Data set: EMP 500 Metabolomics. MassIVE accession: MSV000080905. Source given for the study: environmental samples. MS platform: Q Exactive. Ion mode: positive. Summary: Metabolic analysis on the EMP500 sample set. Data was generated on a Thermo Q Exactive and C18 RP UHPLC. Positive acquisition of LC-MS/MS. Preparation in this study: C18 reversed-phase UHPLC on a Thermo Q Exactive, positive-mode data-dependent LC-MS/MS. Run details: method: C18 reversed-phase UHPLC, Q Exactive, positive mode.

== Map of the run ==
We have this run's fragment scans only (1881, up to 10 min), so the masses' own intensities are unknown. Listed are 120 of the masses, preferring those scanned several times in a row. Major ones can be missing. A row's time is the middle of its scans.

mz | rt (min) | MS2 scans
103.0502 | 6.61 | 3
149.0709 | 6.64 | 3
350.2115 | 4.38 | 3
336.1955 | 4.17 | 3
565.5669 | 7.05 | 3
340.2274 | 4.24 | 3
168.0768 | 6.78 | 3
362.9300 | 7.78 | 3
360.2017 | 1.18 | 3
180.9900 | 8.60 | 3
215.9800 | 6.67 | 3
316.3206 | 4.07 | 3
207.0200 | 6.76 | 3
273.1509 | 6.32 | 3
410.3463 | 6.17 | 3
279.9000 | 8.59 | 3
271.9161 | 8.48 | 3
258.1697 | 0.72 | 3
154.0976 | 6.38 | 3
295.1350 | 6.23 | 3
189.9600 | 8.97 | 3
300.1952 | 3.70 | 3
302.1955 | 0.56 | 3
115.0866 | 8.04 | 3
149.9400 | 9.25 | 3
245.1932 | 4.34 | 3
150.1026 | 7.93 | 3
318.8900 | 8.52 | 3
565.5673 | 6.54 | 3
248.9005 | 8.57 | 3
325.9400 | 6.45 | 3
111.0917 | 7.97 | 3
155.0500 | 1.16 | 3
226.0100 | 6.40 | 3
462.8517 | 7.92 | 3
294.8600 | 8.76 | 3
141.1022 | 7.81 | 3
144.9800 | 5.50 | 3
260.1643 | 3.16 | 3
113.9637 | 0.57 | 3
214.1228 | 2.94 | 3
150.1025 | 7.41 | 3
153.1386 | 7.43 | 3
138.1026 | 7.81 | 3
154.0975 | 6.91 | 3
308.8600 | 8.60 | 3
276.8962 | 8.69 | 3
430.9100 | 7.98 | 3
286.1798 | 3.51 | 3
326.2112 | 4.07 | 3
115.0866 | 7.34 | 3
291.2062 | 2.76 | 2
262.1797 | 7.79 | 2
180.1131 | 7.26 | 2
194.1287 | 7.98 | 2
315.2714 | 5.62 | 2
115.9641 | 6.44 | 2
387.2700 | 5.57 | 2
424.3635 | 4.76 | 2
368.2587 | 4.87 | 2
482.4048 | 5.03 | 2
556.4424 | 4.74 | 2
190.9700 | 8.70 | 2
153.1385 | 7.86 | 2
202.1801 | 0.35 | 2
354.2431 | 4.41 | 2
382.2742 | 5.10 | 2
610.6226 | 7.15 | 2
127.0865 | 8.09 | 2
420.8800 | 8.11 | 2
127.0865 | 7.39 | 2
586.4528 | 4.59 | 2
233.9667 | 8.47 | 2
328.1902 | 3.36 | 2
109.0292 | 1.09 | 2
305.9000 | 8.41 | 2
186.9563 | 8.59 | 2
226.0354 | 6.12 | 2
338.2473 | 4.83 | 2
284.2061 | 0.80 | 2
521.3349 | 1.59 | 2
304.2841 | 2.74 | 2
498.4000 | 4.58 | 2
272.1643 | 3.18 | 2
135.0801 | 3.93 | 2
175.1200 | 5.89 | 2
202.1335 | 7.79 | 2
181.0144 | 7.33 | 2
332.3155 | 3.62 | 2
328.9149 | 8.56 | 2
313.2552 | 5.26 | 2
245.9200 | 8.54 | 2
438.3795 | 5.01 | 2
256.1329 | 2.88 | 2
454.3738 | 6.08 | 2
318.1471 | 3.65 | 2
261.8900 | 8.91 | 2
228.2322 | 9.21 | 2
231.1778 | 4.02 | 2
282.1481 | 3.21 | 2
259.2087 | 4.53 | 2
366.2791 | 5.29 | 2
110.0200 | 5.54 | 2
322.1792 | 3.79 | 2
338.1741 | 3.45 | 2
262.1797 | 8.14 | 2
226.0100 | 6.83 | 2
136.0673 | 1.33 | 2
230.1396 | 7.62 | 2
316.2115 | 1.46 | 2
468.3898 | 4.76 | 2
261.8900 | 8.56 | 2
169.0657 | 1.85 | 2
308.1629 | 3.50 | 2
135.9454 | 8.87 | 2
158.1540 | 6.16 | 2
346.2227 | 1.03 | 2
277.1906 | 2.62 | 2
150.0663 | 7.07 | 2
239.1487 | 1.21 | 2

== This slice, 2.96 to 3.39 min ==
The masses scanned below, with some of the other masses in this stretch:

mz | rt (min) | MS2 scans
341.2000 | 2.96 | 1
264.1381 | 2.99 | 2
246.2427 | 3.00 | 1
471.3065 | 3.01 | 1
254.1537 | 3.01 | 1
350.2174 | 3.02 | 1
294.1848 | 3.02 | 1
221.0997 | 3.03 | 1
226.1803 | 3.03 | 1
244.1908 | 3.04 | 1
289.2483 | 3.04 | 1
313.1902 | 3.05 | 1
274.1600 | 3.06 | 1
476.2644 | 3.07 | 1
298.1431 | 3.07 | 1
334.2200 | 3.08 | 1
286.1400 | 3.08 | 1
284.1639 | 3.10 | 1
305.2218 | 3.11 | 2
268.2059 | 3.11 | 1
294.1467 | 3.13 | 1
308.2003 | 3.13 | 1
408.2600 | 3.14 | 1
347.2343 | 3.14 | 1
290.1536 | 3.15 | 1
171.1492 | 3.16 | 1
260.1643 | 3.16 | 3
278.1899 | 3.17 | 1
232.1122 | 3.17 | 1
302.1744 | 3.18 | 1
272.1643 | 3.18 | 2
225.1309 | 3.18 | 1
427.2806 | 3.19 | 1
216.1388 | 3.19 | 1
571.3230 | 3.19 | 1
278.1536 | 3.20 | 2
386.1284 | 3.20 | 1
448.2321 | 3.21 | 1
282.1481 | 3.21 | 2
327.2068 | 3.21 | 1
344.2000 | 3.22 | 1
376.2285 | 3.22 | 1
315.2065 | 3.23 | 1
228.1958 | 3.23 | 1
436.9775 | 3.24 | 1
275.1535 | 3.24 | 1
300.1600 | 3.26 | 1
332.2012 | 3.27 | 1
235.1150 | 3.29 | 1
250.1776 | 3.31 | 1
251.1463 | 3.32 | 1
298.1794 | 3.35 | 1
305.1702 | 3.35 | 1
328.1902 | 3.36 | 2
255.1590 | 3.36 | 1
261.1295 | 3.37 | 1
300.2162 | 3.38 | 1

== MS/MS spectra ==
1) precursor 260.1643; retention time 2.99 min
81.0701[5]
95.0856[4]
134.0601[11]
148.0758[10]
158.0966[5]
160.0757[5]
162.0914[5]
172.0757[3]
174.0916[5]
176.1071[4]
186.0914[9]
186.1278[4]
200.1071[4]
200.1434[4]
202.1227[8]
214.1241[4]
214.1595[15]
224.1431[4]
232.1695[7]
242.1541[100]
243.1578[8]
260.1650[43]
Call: Ion formula C16H22NO2+; adduct and structure open. (p = 1.00).
Fragment ions: 81.0701 = C6H9+ | 134.0601 = C8H8NO+ | 148.0758 = C9H10NO+ | 158.0966 = C11H12N+ | 160.0757 = C10H10NO+ | 162.0914 = C10H12NO+ loss of C6H10O | 174.0916 = C11H12NO+ loss of C5H10O | 176.1071 = C11H14NO+ loss of C5H8O | 186.0914 = C12H12NO+ loss of C4H10O | 202.1227 = C13H16NO+ loss of C3H6O | 214.1595 = C15H20N+ loss of CH2O2 | 232.1695 = C15H22NO+ loss of CO | 242.1541 = C16H20NO+ loss of H2O | 260.1650 = precursor

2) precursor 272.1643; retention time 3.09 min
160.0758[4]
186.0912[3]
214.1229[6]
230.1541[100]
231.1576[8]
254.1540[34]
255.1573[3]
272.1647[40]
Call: Ion C17H22NO2+, likely [M+H]+ of C17H21NO2; structure open. (p = 0.94).
Fragment ions: 160.0758 = C10H10NO+ | 214.1229 = C14H16NO+ loss of C3H6O | 230.1541 = C15H20NO+ loss of C2H2O | 254.1540 = C17H20NO+ loss of H2O | 272.1647 = precursor

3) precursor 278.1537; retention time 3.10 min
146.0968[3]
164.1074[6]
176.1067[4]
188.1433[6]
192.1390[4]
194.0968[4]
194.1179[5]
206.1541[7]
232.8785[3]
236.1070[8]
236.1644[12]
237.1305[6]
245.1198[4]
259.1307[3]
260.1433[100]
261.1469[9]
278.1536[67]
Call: Ion formula probably C19H20NO+. (p = 0.54).
Fragment ions: 164.1074 = C10H14NO+ | 236.1070 = C16H14NO+ loss of C3H6 | 260.1433 = C19H18N+ loss of H2O | 278.1536 = precursor

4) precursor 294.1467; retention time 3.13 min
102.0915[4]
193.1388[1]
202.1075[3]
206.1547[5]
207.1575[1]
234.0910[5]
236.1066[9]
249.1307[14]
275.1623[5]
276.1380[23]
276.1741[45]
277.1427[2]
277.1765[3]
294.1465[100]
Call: Elutes with scan 2, and the two masses fit one molecule, C17H21NO2, as [M+H]+ there and [M+Na]+ here. The ion is then C17H21NNaO2+.

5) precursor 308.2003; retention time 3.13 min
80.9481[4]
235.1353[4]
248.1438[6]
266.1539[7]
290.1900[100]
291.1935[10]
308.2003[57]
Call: Ion formula C21H26NO+; adduct and structure open. (p = 0.99).
Fragment ions: 248.1438 = C18H18N+ loss of C3H8O | 266.1539 = C18H20NO+ loss of C3H6 | 290.1900 = C21H24N+ loss of H2O | 308.2003 = precursor

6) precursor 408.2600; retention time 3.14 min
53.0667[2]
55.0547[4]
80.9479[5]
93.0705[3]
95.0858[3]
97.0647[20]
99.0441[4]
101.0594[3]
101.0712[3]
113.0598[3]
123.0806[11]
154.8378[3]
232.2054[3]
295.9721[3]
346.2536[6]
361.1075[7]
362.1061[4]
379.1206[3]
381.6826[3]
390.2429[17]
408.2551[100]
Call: Small ions: 101.0712 C4H9N2O+, 95.0858 C7H11+, 93.0705 C7H9+, 55.0547 C4H7+. No formula scored well. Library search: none.

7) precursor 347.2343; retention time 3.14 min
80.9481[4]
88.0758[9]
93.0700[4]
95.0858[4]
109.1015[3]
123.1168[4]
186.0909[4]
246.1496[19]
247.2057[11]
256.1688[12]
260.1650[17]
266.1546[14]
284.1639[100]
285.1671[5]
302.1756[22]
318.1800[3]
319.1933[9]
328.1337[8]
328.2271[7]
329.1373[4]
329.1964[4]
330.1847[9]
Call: Losses from the precursor: C2H7N to 302.1756. Small ions: 88.0758 C4H10NO+. Tentative formulas, best first: C20H31N2O3+, score 0.10. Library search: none.

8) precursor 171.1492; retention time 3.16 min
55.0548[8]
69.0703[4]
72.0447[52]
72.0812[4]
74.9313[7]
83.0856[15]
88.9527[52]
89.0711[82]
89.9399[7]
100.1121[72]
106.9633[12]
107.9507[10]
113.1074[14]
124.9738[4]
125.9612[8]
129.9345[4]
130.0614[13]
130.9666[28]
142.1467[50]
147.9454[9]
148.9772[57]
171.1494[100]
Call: Ion C9H19N2O+, likely [M+H]+ of C9H18N2O; structure open. (p = 0.90).
Chance of each structure for C9H18N2O [M+H]+: 3-Cyclohexyl-1,1-dimethylurea, CN(C)C(=O)NC1CCCCC1, p=0.33 | 1-Cyclohexyl-3-ethylurea, CCNC(=O)NC1CCCCC1, p=0.04 | none of these, p=0.63
Fragment ions: 55.0548 = C4H7+ | 69.0703 = C5H9+ | 72.0447 = C3H6NO+ loss of C6H13N | 72.0812 = C4H10N+ loss of C5H9NO | 83.0856 = C6H11+ loss of C3H8N2O | 89.0711 = C3H9N2O+ loss of C6H10 | 100.1121 = C6H14N+ loss of C3H5NO | 113.1074 = C6H13N2+ loss of C3H6O | 171.1494 = precursor

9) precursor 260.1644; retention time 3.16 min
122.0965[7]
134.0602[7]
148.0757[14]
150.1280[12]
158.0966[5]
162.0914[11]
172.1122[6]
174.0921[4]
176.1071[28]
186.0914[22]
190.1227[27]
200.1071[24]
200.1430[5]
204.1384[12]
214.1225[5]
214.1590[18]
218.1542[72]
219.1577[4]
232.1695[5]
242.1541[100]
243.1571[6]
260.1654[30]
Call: Ion formula C16H22NO2+; adduct and structure open. (p = 1.00).
Fragment ions: 122.0965 = C8H12N+ | 134.0602 = C8H8NO+ | 148.0757 = C9H10NO+ | 150.1280 = C10H16N+ | 158.0966 = C11H12N+ | 162.0914 = C10H12NO+ loss of C6H10O | 172.1122 = C12H14N+ loss of C4H8O2 | 174.0921 = C11H12NO+ loss of C5H10O | 176.1071 = C11H14NO+ loss of C5H8O | 186.0914 = C12H12NO+ loss of C4H10O | 190.1227 = C12H16NO+ loss of C4H6O | 200.1071 = C13H14NO+ loss of C3H8O | 200.1430 = C14H18N+ loss of C2H4O2 | 204.1384 = C13H18NO+ loss of C3H4O | 214.1225 = C14H16NO+ loss of C2H6O | 214.1590 = C15H20N+ loss of CH2O2 | 218.1542 = C14H20NO+ loss of C2H2O | 232.1695 = C15H22NO+ loss of CO | 242.1541 = C16H20NO+ loss of H2O | 260.1654 = precursor

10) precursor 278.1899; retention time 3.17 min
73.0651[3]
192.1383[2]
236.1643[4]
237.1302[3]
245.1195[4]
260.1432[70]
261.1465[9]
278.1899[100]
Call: Ion formula C20H24N+; adduct and structure open. A better scan would help confirm this.

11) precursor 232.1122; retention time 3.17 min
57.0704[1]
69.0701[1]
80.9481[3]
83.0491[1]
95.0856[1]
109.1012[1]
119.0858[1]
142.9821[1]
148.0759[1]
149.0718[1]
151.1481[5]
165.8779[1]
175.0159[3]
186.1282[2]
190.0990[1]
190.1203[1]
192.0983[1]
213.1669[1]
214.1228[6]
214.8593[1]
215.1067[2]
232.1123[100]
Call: Small ions: 109.1012 C8H13+, 95.0856 C7H11+, 69.0701 C5H9+, 57.0704 C4H9+. No formula scored well. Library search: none.

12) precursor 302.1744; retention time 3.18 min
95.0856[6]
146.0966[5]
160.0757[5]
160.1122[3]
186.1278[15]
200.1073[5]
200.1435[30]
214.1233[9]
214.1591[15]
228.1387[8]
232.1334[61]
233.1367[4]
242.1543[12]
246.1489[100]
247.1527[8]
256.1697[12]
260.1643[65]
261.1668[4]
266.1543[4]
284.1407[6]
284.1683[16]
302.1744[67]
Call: Ion formula probably C18H24NO3+. (p = 0.84).
Fragment ions: 95.0856 = C7H11+ | 146.0966 = C10H12N+ | 160.0757 = C10H10NO+ | 186.1278 = C13H16N+ | 200.1073 = C13H14NO+ | 200.1435 = C14H18N+ | 214.1233 = C14H16NO+ loss of C4H8O2 | 214.1591 = C15H20N+ loss of C3H4O3 | 228.1387 = C15H18NO+ loss of C3H6O2 | 232.1334 = C14H18NO2+ loss of C4H6O | 242.1543 = C16H20NO+ loss of C2H4O2 | 246.1489 = C15H20NO2+ loss of C3H4O | 256.1697 = C17H22NO+ loss of CH2O2 | 260.1643 = C16H22NO2+ loss of C2H2O | 266.1543 = C18H20NO+ loss of 2 H2O | 302.1744 = precursor

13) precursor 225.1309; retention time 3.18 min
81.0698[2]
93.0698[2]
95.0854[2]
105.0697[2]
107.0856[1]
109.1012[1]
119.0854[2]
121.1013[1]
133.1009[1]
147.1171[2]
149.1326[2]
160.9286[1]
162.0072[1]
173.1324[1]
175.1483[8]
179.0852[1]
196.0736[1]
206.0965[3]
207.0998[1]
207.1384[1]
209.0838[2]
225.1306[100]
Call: Ion formula probably C13H21OS+. (p = 0.80).
Fragment ions: 81.0698 = C6H9+ | 93.0698 = C7H9+ | 95.0854 = C7H11+ | 105.0697 = C8H9+ | 107.0856 = C8H11+ | 109.1012 = C8H13+ | 119.0854 = C9H11+ | 121.1013 = C9H13+ | 133.1009 = C10H13+ loss of C3H8OS | 147.1171 = C11H15+ loss of C2H6OS | 149.1326 = C11H17+ loss of C2H4OS | 173.1324 = C13H17+ | 175.1483 = C13H19+ loss of H2OS | 225.1306 = precursor

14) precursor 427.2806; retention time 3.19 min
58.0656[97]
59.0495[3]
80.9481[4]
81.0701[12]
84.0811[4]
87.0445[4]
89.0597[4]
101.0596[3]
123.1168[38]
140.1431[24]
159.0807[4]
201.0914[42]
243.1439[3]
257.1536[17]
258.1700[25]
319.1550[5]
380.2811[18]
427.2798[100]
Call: Ion C22H39N2O6+, likely [M+H]+ of C22H38N2O6; structure open. (p = 0.73).
Fragment ions: 58.0656 = C3H8N+ | 81.0701 = C6H9+ | 84.0811 = C5H10N+ | 123.1168 = C9H15+ | 140.1431 = C9H18N+ | 201.0914 = C13H13O2+ | 258.1700 = C13H24NO4+ | 427.2798 = precursor

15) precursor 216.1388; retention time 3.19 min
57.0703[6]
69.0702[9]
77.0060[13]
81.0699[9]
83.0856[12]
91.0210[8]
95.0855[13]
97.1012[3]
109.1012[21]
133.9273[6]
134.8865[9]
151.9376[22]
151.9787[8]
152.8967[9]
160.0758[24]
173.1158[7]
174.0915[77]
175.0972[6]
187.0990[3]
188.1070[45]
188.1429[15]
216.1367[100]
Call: Losses from the precursor: CO to 188.1429, C2H4 to 188.1070, C3H6 to 174.0915, C4H8 to 160.0758. Tentative formulas, best first: C14H18NO+, score 0.83. The first would be C14H17NO as [M+H]+. Under C14H18NO+: peaks explained: 188.1429 C13H18N+, 188.1070 C12H14NO+, 174.0915 C11H12NO+, 160.0758 C10H10NO+, 109.1012 C8H13+, 97.1012 C7H13+, 95.0855 C7H11+, 83.0856 C6H11+, 81.0699 C6H9+, 69.0702 C5H9+, 57.0703 C4H9+. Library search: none.

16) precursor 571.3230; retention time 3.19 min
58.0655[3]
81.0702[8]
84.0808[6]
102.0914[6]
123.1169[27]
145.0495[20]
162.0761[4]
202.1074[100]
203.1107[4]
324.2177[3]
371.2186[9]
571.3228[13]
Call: Tentative formulas, best first: C28H47N2O10+, score 0.76. Under C28H47N2O10+: peaks explained: 371.2186 C18H31N2O6+, 202.1074 C9H16NO4+, 162.0761 C6H12NO4+, 145.0495 C6H9O4+, 123.1169 C9H15+, 102.0914 C5H12NO+, 84.0808 C5H10N+, 81.0702 C6H9+. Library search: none.

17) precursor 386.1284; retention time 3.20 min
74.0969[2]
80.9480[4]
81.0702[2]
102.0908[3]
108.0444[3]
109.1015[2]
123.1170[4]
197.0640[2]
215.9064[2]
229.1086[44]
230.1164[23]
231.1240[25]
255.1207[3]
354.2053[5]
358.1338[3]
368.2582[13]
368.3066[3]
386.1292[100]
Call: Ion C18H20N5O3S+, likely [M+H]+ of C18H19N5O3S; structure open. (p = 0.80).
Chance of each structure for C18H19N5O3S [M+H]+: Nc1ccc(S(=O)(=O)Nc2nc3ccccc3nc2N2CCOCC2)cc1, p=0.30 | none of these, p=0.70
Fragment ions: 74.0969 = C4H12N+ | 81.0702 = C6H9+ | 102.0908 = C5H12NO+ | 108.0444 = C6H6NO+ | 109.1015 = C8H13+ | 123.1170 = C9H15+ | 197.0640 = C10H13O2S+ | 229.1086 = C12H13N4O+ | 231.1240 = C12H15N4O+ | 358.1338 = C17H20N5O2S+ loss of CO | 386.1292 = precursor

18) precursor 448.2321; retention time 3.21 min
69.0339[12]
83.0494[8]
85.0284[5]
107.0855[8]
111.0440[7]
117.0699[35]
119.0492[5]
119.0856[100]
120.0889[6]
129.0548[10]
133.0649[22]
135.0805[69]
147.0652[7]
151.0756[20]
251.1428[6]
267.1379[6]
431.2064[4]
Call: Ion C24H34NO7+, likely [M+NH4]+ of C24H30O7; structure open. (p = 0.75).
Fragment ions: 69.0339 = C4H5O+ | 83.0494 = C5H7O+ | 85.0284 = C4H5O2+ | 107.0855 = C8H11+ | 111.0440 = C6H7O2+ | 117.0699 = C9H9+ | 119.0492 = C8H7O+ | 119.0856 = C9H11+ | 129.0548 = C6H9O3+ | 133.0649 = C9H9O+ | 135.0805 = C9H11O+ | 147.0652 = C6H11O4+ | 151.0756 = C9H11O2+ | 251.1428 = C18H19O+ | 267.1379 = C18H19O2+ | 431.2064 = C24H31O7+ loss of NH3

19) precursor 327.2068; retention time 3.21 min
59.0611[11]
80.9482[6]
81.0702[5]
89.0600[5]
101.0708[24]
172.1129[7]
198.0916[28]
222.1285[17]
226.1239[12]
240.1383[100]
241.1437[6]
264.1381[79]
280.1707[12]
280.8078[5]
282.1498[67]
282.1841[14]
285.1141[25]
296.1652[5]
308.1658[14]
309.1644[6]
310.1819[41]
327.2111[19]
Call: Ion C20H27N2O2+, likely [M+NH4]+ of C20H23NO2; structure open. (p = 0.84).
Fragment ions: 59.0611 = C2H7N2+ | 81.0702 = C6H9+ | 101.0708 = C4H9N2O+ | 172.1129 = C12H14N+ | 198.0916 = C13H12NO+ | 222.1285 = C16H16N+ | 226.1239 = C15H16NO+ | 240.1383 = C16H18NO+ loss of C4H9NO | 264.1381 = C18H18NO+ | 280.1707 = C19H22NO+ loss of CH5NO | 282.1498 = C18H20NO2+ loss of C2H7N | 282.1841 = C19H24NO+ loss of CH3NO | 296.1652 = C19H22NO2+ loss of CH5N | 310.1819 = C20H24NO2+ loss of NH3

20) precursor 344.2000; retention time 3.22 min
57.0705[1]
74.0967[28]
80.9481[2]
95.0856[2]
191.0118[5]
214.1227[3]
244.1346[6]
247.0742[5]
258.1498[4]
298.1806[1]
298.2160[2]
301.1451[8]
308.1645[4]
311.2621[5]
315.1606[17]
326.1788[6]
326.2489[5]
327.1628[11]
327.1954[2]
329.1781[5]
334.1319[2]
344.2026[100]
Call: Tentative formulas, best first: C24H26NO+, score 0.65. The first would be C24H25NO as [M+H]+. Under C24H26NO+: assigned ions: 214.1227 C14H16NO+, 95.0856 C7H11+, 74.0967 C4H12N+, 57.0705 C4H9+. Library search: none.

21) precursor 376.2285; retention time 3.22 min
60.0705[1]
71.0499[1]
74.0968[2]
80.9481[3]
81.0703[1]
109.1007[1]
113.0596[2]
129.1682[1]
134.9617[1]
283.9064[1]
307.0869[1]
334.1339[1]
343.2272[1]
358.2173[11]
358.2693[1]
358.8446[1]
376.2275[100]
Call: Losses from the precursor: H2O to 358.2173. Tentative formulas, best first: C25H30NO2+, score 0.72; C17H34N3O4S+, score 0.16. The first would be C25H29NO2 as [M+H]+. Under C25H30NO2+: assigned ions: 358.2173 C25H28NO+, 113.0596 C6H9O2+, 109.1007 C8H13+, 81.0703 C6H9+, 74.0968 C4H12N+, 71.0499 C4H7O+. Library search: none.

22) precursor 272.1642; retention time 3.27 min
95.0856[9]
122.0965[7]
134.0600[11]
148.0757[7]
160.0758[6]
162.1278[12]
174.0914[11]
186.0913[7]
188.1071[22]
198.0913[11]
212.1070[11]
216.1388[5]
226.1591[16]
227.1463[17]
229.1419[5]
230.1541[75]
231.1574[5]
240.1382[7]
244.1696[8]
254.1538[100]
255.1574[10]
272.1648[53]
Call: Ion C17H22NO2+, likely [M+H]+ of C17H21NO2; structure open. (p = 0.94).
Fragment ions: 95.0856 = C7H11+ | 122.0965 = C8H12N+ | 134.0600 = C8H8NO+ | 148.0757 = C9H10NO+ | 160.0758 = C10H10NO+ | 162.1278 = C11H16N+ | 174.0914 = C11H12NO+ loss of C6H10O | 186.0913 = C12H12NO+ loss of C5H10O | 188.1071 = C12H14NO+ loss of C5H8O | 198.0913 = C13H12NO+ loss of C4H10O | 212.1070 = C14H14NO+ loss of C3H8O | 216.1388 = C14H18NO+ loss of C3H4O | 226.1591 = C16H20N+ loss of CH2O2 | 230.1541 = C15H20NO+ loss of C2H2O | 240.1382 = C16H18NO+ loss of CH4O | 244.1696 = C16H22NO+ loss of CO | 254.1538 = C17H20NO+ loss of H2O | 272.1648 = precursor

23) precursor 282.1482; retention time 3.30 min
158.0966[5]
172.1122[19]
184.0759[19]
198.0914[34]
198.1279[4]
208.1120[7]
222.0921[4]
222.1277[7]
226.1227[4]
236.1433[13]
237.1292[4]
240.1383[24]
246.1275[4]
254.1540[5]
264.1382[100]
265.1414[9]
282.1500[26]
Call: Ion formula C18H20NO2+; adduct and structure open. (p = 1.00).
Fragment ions: 158.0966 = C11H12N+ | 172.1122 = C12H14N+ | 184.0759 = C12H10NO+ loss of C6H10O | 198.0914 = C13H12NO+ loss of C5H8O | 208.1120 = C15H14N+ loss of C3H6O2 | 222.0921 = C15H12NO+ loss of C3H8O | 222.1277 = C16H16N+ loss of C2H4O2 | 226.1227 = C15H16NO+ loss of C3H4O | 236.1433 = C17H18N+ loss of CH2O2 | 240.1383 = C16H18NO+ loss of C2H2O | 254.1540 = C17H20NO+ loss of CO | 264.1382 = C18H18NO+ loss of H2O | 282.1500 = precursor

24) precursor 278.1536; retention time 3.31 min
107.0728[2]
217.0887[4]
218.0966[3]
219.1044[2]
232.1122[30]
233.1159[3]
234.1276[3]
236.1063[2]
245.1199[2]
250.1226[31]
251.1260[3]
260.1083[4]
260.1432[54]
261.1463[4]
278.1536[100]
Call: Ion formula C19H20NO+; adduct and structure open. (p = 0.90).
Fragment ions: 218.0966 = C16H12N+ loss of C3H8O | 232.1122 = C17H14N+ loss of C2H6O | 234.1276 = C17H16N+ loss of C2H4O | 250.1226 = C17H16NO+ loss of C2H4 | 260.1432 = C19H18N+ loss of H2O | 278.1536 = precursor

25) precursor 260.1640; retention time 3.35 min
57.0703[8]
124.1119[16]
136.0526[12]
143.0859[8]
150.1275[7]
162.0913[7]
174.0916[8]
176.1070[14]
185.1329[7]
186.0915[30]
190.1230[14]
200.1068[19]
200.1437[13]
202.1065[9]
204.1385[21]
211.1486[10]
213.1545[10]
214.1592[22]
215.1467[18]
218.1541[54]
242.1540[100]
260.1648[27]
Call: Ion formula C16H22NO2+; adduct and structure open. (p = 1.00).
Fragment ions: 57.0703 = C4H9+ | 124.1119 = C8H14N+ | 136.0526 = C8H8O2+• | 143.0859 = C11H11+ | 150.1275 = C10H16N+ | 162.0913 = C10H12NO+ loss of C6H10O | 174.0916 = C11H12NO+ loss of C5H10O | 176.1070 = C11H14NO+ loss of C5H8O | 185.1329 = C14H17+ loss of C2H5NO2 | 186.0915 = C12H12NO+ loss of C4H10O | 190.1230 = C12H16NO+ loss of C4H6O | 200.1068 = C13H14NO+ loss of C3H8O | 200.1437 = C14H18N+ loss of C2H4O2 | 204.1385 = C13H18NO+ loss of C3H4O | 214.1592 = C15H20N+ loss of CH2O2 | 218.1541 = C14H20NO+ loss of C2H2O | 242.1540 = C16H20NO+ loss of H2O | 260.1648 = precursor

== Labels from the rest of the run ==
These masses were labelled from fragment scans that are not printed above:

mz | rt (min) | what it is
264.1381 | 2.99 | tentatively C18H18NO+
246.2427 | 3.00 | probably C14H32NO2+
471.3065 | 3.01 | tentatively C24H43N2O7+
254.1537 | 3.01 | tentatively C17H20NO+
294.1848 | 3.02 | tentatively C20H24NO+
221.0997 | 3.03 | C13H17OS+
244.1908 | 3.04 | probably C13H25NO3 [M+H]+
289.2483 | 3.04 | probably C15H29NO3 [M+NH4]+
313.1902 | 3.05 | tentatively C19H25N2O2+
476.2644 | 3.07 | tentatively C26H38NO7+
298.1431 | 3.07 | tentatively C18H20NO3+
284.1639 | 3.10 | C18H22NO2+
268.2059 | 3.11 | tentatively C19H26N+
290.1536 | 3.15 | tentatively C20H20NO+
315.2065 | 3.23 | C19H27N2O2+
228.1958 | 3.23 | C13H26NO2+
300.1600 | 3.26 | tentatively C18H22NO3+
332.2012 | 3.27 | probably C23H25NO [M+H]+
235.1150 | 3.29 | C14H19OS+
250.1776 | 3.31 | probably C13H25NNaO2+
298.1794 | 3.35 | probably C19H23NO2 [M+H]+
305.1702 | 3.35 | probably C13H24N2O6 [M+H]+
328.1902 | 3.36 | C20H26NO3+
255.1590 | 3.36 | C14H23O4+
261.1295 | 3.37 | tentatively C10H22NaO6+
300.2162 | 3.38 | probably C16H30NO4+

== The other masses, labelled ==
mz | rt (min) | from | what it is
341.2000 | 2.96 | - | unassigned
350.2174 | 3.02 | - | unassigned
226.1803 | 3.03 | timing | probably [M+H-H2O]+ of the molecule that gives 244.1908 (C13H25NO3)
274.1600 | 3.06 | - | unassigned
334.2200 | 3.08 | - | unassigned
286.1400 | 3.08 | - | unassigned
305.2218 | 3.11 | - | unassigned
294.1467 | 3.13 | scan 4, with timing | probably [M+Na]+ of the molecule that gives 272.1643 (C17H21NO2)
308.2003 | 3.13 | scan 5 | C21H26NO+
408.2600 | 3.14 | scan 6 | unassigned
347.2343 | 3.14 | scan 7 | unassigned
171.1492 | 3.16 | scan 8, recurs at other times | probably C9H18N2O [M+H]+ (perhaps background, or a peak's tail)
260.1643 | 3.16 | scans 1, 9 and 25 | C16H22NO2+
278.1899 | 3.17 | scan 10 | probably C20H24N+
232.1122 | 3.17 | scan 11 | unassigned
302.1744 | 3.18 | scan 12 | tentatively C18H24NO3+
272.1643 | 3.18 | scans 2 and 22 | probably C17H21NO2 [M+H]+
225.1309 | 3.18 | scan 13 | tentatively C13H21OS+
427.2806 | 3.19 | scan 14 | probably C22H38N2O6 [M+H]+
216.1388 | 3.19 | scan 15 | unassigned
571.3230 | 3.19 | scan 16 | unassigned
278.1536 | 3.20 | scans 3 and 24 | tentatively C19H20NO+
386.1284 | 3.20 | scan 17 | probably C18H19N5O3S [M+H]+
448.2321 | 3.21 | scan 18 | probably C24H30O7 [M+NH4]+
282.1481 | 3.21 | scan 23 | C18H20NO2+
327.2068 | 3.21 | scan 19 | probably C20H23NO2 [M+NH4]+
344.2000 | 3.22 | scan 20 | unassigned
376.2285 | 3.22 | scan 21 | unassigned
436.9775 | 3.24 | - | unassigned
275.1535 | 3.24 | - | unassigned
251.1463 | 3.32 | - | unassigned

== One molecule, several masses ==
- At 3.04 min, 2 masses probably come from one molecule, C13H25NO3: 244.1908 [M+H]+ and 226.1803 [M+H-H2O]+.
- At 3.18 min, 2 masses probably come from one molecule, C17H21NO2: 272.1643 [M+H]+ and 294.1467 [M+Na]+.